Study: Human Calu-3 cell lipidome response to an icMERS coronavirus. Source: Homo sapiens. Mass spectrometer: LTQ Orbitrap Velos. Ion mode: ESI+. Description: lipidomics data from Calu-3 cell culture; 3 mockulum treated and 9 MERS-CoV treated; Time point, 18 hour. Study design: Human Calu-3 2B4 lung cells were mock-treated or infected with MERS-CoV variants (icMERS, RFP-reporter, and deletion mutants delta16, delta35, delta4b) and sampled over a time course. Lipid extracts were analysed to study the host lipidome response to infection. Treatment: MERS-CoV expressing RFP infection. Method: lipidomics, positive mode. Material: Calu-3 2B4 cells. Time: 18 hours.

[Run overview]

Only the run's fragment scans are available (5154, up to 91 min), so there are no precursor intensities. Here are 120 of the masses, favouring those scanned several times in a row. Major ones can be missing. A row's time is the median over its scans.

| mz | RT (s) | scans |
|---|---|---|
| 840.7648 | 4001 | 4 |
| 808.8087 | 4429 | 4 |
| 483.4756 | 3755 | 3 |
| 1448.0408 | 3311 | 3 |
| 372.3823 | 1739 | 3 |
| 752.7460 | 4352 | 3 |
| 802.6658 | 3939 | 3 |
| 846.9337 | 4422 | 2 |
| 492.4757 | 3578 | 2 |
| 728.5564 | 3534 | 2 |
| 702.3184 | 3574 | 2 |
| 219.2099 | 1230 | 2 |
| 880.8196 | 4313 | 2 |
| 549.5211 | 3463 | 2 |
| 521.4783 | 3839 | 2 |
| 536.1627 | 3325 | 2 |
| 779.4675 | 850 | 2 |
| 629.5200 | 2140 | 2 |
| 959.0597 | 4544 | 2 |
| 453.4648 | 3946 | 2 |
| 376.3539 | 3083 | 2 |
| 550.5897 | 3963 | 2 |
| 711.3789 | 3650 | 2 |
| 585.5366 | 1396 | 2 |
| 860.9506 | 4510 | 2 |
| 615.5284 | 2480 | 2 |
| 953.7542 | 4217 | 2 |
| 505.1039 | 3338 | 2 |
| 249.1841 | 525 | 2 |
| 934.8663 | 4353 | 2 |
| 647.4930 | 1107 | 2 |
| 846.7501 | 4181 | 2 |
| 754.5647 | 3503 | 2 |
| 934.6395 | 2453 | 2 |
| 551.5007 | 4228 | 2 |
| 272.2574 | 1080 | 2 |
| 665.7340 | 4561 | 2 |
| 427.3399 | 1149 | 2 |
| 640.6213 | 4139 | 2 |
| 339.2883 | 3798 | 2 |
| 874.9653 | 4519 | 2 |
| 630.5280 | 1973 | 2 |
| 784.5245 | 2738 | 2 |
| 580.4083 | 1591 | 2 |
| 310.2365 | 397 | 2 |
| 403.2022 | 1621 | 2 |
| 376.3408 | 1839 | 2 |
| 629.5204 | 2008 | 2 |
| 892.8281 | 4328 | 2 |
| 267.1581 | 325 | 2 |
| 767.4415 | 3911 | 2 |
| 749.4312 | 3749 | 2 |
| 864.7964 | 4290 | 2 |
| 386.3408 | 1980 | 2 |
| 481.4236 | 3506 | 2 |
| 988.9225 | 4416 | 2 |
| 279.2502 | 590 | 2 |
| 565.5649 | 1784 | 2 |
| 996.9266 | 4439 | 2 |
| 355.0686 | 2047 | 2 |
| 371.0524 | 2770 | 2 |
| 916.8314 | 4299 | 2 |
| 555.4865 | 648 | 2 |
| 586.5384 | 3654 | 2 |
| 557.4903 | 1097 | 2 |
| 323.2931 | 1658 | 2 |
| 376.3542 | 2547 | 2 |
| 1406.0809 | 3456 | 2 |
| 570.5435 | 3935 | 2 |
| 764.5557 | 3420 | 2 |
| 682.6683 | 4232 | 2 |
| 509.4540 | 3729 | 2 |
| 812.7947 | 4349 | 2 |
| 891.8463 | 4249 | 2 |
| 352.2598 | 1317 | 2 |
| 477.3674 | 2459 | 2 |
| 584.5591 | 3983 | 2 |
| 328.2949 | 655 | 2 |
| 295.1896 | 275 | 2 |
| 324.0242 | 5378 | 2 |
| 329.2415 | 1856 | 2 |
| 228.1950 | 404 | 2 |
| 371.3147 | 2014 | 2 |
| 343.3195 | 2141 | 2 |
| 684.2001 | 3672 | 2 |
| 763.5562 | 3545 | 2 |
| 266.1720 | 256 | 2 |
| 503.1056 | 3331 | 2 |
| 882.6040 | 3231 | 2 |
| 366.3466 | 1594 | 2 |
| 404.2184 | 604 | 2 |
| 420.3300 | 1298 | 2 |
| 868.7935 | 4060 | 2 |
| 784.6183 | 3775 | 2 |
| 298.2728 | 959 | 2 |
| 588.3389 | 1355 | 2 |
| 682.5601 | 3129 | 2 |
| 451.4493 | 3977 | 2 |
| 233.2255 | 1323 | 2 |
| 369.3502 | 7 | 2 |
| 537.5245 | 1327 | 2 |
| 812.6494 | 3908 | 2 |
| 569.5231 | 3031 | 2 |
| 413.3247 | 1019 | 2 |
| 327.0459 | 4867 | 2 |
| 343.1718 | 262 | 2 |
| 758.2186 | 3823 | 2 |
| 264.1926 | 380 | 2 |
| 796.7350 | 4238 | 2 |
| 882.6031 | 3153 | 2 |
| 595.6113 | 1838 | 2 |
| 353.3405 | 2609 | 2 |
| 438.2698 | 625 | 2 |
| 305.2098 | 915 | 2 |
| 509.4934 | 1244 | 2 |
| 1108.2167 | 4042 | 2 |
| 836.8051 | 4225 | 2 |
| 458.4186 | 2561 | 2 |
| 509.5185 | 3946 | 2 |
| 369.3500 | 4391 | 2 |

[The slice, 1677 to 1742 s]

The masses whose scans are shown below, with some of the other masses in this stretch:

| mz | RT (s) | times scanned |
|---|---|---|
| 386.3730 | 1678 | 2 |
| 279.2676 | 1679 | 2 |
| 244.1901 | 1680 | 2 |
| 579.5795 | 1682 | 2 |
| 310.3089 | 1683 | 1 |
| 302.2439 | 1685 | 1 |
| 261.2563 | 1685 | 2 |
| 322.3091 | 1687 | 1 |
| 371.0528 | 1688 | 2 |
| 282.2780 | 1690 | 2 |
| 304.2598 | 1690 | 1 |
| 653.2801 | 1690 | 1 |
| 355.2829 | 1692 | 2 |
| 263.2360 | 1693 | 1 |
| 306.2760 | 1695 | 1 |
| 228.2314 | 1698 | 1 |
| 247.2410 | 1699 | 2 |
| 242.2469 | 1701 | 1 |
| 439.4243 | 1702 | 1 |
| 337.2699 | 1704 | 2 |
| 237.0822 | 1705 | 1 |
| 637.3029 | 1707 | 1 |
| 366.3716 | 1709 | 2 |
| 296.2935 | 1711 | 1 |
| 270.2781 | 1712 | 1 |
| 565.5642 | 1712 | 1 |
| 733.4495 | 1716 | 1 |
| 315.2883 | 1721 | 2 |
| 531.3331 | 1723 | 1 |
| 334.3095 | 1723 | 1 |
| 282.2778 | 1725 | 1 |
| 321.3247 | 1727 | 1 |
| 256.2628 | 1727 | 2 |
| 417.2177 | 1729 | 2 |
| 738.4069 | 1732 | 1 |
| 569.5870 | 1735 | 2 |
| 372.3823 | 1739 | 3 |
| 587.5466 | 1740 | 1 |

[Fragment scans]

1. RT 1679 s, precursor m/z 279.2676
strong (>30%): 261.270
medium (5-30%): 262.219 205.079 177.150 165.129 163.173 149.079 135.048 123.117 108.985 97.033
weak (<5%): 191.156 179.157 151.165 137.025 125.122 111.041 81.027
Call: The ion is C19H35O+. A better scan would help confirm this. Much of the strong signal is not assigned to this ion.

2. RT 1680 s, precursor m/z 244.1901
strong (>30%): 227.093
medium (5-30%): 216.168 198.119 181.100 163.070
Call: The ion is C13H26NO3+. A better scan would help confirm this. Much of the strong signal is not assigned to this ion.

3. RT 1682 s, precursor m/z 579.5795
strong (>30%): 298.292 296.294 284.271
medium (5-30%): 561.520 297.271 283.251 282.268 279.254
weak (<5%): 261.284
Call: [M+H]+ of C37H74N2O2; a weak lead is N-[(octadecanoylamino)methyl]octadecanamide, CCCCCCCCCCCCCCCCCC(=O)NCNC(=O)CCCCCCCCCCCCCCCCC or something close to it. Likely class: Fatty Acyls.
Peaks:
296.294 = C19H38NO+

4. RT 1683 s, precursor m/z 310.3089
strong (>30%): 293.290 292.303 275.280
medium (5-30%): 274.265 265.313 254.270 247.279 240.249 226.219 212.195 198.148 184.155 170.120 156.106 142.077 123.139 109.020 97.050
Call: Ion formula probably C20H40NO+. Much of the strong signal is not assigned to this ion.

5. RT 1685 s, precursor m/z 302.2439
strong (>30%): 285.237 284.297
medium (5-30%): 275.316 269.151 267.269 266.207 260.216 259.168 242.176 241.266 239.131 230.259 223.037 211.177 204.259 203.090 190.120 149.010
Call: The ion is C18H33NNaO+. Another ion of the same compound would help confirm this. Much of the strong signal is not assigned to this ion.

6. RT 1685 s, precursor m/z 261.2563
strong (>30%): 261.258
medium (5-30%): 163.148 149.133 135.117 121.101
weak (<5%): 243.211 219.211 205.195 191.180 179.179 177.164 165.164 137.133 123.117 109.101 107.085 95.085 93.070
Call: The ion is C19H33+.
Peaks:
93.070 = C7H9+
95.085 = C7H11+
107.085 = C8H11+
109.101 = C8H13+
121.101 = C9H13+
123.117 = C9H15+
135.117 = C10H15+
137.133 = C10H17+
149.133 = C11H17+
163.148 = C12H19+ loss of C7H14
165.164 = C12H21+ loss of C7H12
177.164 = C13H21+ loss of C6H12
179.179 = C13H23+ loss of C6H10
191.180 = C14H23+ loss of C5H10
205.195 = C15H25+ loss of C4H8
219.211 = C16H27+ loss of C3H6
261.258 = C19H33+ precursor

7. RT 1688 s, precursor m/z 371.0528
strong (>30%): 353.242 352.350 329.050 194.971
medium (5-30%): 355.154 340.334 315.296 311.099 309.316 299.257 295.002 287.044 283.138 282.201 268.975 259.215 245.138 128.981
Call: Likely metal adduct ion. A better scan would help confirm this.

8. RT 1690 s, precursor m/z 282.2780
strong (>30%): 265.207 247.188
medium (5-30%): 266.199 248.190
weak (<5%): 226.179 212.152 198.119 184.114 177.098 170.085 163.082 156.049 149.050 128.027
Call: Ion formula probably C18H36NO+. Much of the strong signal is not assigned to this ion.

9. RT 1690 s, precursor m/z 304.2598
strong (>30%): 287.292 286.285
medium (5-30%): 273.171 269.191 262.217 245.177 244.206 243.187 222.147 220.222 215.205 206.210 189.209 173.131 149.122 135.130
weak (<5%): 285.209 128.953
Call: Ion formula probably C18H35NNaO+. Another ion of the same compound would help confirm this. Much of the strong signal is not assigned to this ion.

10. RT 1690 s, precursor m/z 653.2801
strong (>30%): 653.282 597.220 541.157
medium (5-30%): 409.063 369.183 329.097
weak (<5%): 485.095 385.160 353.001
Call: Losses from the precursor: C4H8 to 597.220. Ranked ion formulas (unconfirmed): C36H40F3N2O6+ 0.38.

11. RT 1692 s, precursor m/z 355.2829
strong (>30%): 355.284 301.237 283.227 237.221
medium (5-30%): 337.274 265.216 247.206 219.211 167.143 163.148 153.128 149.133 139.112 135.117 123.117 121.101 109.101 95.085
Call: The ion is C21H39O4+.
Ranked candidates for C21H38O4 [M+H]+:
1,6-dioxacyclotricosane-7,23-dione, O=C1CCCCCCCCCCCCCCCC(=O)OCCCCO1 (25%)
not listed (75%)
Peaks:
95.085 = C7H11+
109.101 = C8H13+
121.101 = C9H13+
123.117 = C9H15+
135.117 = C10H15+
139.112 = C9H15O+
149.133 = C11H17+
153.128 = C10H17O+
163.148 = C12H19+
167.143 = C11H19O+
219.211 = C16H27+
237.221 = C16H29O+
265.216 = C17H29O2+ loss of C4H10O2
283.227 = C17H31O3+ loss of C4H8O
301.237 = C17H33O4+ loss of C4H6
337.274 = C21H37O3+ loss of H2O
355.284 = C21H39O4+ precursor

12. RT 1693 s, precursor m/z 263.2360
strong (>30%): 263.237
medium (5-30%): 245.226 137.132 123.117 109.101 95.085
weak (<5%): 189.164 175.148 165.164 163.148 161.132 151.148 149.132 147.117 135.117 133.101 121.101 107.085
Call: The ion is C18H31O+.
Peaks:
95.085 = C7H11+
107.085 = C8H11+
109.101 = C8H13+
121.101 = C9H13+
123.117 = C9H15+
133.101 = C10H13+
135.117 = C10H15+
137.132 = C10H17+
147.117 = C11H15+
149.132 = C11H17+
151.148 = C11H19+
161.132 = C12H17+
163.148 = C12H19+
165.164 = C12H21+ loss of C6H10O
175.148 = C13H19+ loss of C5H12O
189.164 = C14H21+ loss of C4H10O
245.226 = C18H29+ loss of H2O
263.237 = C18H31O+ precursor

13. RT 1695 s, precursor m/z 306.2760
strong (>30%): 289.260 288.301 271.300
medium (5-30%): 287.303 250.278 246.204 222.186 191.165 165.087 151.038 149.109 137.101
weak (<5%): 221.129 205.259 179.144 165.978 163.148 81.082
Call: Ion formula probably C18H37NNaO+. Another ion of the same compound would help confirm this. Much of the strong signal is not assigned to this ion.

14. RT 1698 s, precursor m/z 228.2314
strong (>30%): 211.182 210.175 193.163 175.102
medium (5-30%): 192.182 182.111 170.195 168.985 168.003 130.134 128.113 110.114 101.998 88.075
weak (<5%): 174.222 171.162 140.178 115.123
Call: Ion formula probably C14H30NO+. Much of the strong signal is not assigned to this ion.

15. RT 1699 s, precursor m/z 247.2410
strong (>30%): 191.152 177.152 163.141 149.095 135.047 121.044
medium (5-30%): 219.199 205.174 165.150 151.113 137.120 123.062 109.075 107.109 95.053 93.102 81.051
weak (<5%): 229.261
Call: Ion formula probably C18H31+. Much of the strong signal is not assigned to this ion.

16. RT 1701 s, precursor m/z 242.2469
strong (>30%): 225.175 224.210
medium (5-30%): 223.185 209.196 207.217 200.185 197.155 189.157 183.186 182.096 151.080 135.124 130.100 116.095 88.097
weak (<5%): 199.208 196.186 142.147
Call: Ion formula probably C15H32NO+. A better scan would help confirm this. Much of the strong signal is not assigned to this ion.

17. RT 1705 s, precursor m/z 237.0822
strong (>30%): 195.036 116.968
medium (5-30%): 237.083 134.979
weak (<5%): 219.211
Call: Likely inorganic or metal-containing ion.

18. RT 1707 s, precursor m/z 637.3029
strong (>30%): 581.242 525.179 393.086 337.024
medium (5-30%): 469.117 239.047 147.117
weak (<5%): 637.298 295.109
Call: Ion formula probably C33H51O8P2+.
Ranked candidates for C33H50O8P2 [M+H]+:
CC(C)(C)c1ccc(OP2(=O)OCC3(CO2)COP(=O)(Oc2ccc(C(C)(C)C)cc2C(C)(C)C)OC3)c(C(C)(C)C)c1 (28%)
not listed (72%)
Peaks:
147.117 = C11H15+
239.047 = C11H12O4P+
295.109 = C15H20O4P+
337.024 = C11H15O8P2+
393.086 = C15H23O8P2+
469.117 = C21H27O8P2+
525.179 = C25H35O8P2+
581.242 = C29H43O8P2+ loss of C4H8
637.298 = C33H51O8P2+ precursor

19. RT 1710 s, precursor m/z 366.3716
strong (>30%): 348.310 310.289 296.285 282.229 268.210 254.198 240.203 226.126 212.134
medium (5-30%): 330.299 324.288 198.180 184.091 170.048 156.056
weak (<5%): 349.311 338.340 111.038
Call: The ion is C24H48NO+. A better scan would help confirm this. Much of the strong signal is not assigned to this ion.

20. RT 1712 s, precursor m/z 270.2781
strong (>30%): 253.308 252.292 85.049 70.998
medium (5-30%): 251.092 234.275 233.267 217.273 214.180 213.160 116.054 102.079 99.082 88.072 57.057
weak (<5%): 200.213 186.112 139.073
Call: Ion formula probably C17H36NO+. A better scan would help confirm this. Much of the strong signal is not assigned to this ion.

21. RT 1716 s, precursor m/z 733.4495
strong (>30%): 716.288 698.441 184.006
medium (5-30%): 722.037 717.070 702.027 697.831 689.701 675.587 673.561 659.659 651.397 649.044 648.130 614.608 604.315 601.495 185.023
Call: Ion formula probably C41H65O11+. Much of the strong signal is not assigned to this ion.

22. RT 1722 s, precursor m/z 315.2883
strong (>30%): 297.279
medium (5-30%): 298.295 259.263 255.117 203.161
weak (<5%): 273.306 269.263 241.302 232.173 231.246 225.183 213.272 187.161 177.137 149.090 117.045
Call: Likely formula C19H38O3 ([M+H]+, ion C19H39O3+).
Peaks:
259.263 = C16H35O2+ loss of C3H4O
297.279 = C19H37O2+ loss of H2O

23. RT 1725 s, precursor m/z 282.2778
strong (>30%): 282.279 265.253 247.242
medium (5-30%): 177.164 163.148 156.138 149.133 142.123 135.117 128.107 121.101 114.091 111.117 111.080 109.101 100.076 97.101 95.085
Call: A weak lead: FA 18:1 amide, C18H35NO, [M+H]+.
Peaks:
95.085 = C7H11+
97.101 = C7H13+
100.076 = C5H10NO+
109.101 = C8H13+
111.080 = C7H11O+
111.117 = C8H15+
114.091 = C6H12NO+
121.101 = C9H13+
128.107 = C7H14NO+
135.117 = C10H15+
142.123 = C8H16NO+
149.133 = C11H17+
156.138 = C9H18NO+
247.242 = C18H31+ loss of H2O + NH3
265.253 = C18H33O+ loss of NH3
282.279 = C18H36NO+ precursor

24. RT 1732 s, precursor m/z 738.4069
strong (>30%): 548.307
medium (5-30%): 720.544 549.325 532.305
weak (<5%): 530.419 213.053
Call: Ranked ion formulas (unconfirmed): C42H57N3NaO7+ 0.12.

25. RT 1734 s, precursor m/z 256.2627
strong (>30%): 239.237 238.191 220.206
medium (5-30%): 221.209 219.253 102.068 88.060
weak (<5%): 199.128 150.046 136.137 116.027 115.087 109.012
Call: Ion formula probably C16H34NO+. Much of the strong signal is not assigned to this ion.

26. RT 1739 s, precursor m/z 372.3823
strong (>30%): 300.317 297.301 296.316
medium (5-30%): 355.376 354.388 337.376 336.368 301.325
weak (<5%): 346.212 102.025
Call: The ion is C23H50NO2+. A better scan would help confirm this.

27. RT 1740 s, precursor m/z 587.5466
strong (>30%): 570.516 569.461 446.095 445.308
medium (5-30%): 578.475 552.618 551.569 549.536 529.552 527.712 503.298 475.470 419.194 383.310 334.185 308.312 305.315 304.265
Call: The ion is C36H72N2NaO2+. Another ion of the same compound would help confirm this. Much of the strong signal is not assigned to this ion.

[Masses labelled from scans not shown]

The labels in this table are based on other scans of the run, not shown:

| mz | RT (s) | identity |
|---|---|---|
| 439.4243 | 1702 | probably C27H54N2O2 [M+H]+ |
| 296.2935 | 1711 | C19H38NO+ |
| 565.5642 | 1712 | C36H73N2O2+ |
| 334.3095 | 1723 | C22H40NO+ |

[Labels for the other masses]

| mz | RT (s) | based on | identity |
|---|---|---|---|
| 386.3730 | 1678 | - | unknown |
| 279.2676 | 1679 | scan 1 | probably C19H35O+ (the spectrum may be mixed) |
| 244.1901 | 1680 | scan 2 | probably C13H26NO3+ (the spectrum may be mixed) |
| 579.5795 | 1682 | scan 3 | tentatively N-[(octadecanoylamino)methyl]octadecanamide or an isomer, C37H74N2O2 [M+H]+, usually a lab contaminant |
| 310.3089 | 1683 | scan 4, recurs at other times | tentatively C20H40NO+ (the spectrum may be mixed) (perhaps background, or a peak's tail) |
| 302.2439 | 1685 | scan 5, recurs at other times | probably C18H33NNaO+ (the spectrum may be mixed) (perhaps background, or a peak's tail) |
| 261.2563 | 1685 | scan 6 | C19H33+ |
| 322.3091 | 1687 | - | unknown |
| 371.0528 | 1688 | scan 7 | probably a metal adduct ion |
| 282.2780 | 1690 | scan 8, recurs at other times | tentatively C18H36NO+ (the spectrum may be mixed) (perhaps background, or a peak's tail) |
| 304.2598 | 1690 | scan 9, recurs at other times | tentatively C18H35NNaO+ (the spectrum may be mixed) (perhaps background, or a peak's tail) |
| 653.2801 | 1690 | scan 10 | unknown |
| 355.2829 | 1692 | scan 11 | C21H39O4+ |
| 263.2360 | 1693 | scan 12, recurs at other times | C18H31O+ (perhaps background, or a peak's tail) |
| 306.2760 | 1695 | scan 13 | tentatively C18H37NNaO+ (the spectrum may be mixed) |
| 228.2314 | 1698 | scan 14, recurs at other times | tentatively C14H30NO+ (the spectrum may be mixed) (perhaps background, or a peak's tail) |
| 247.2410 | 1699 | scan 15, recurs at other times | tentatively C18H31+ (the spectrum may be mixed) (perhaps background, or a peak's tail) |
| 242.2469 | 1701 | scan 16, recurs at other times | tentatively C15H32NO+ (the spectrum may be mixed) (perhaps background, or a peak's tail) |
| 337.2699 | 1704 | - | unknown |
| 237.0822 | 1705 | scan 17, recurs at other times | probably an inorganic or metal-containing ion (perhaps background, or a peak's tail) |
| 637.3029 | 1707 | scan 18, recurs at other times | tentatively C33H51O8P2+ (perhaps background, or a peak's tail) |
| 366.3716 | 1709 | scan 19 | probably C24H48NO+ (the spectrum may be mixed) |
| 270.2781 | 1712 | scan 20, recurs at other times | tentatively C17H36NO+ (the spectrum may be mixed) (perhaps background, or a peak's tail) |
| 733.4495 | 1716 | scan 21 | tentatively C41H65O11+ (the spectrum may be mixed) |
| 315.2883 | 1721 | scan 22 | probably C19H38O3 [M+H]+ |
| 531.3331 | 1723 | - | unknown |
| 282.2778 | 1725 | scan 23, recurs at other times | tentatively FA 18:1 amide, C18H35NO [M+H]+, usually a lab contaminant (perhaps background, or a peak's tail) |
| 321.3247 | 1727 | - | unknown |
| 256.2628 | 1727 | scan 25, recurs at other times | tentatively C16H34NO+ (the spectrum may be mixed) (perhaps background, or a peak's tail) |
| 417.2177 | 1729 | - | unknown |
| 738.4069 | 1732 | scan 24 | unknown |
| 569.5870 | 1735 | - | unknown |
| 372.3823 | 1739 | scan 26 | probably C23H50NO2+ |
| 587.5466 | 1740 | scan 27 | probably C36H72N2NaO2+ (the spectrum may be mixed) |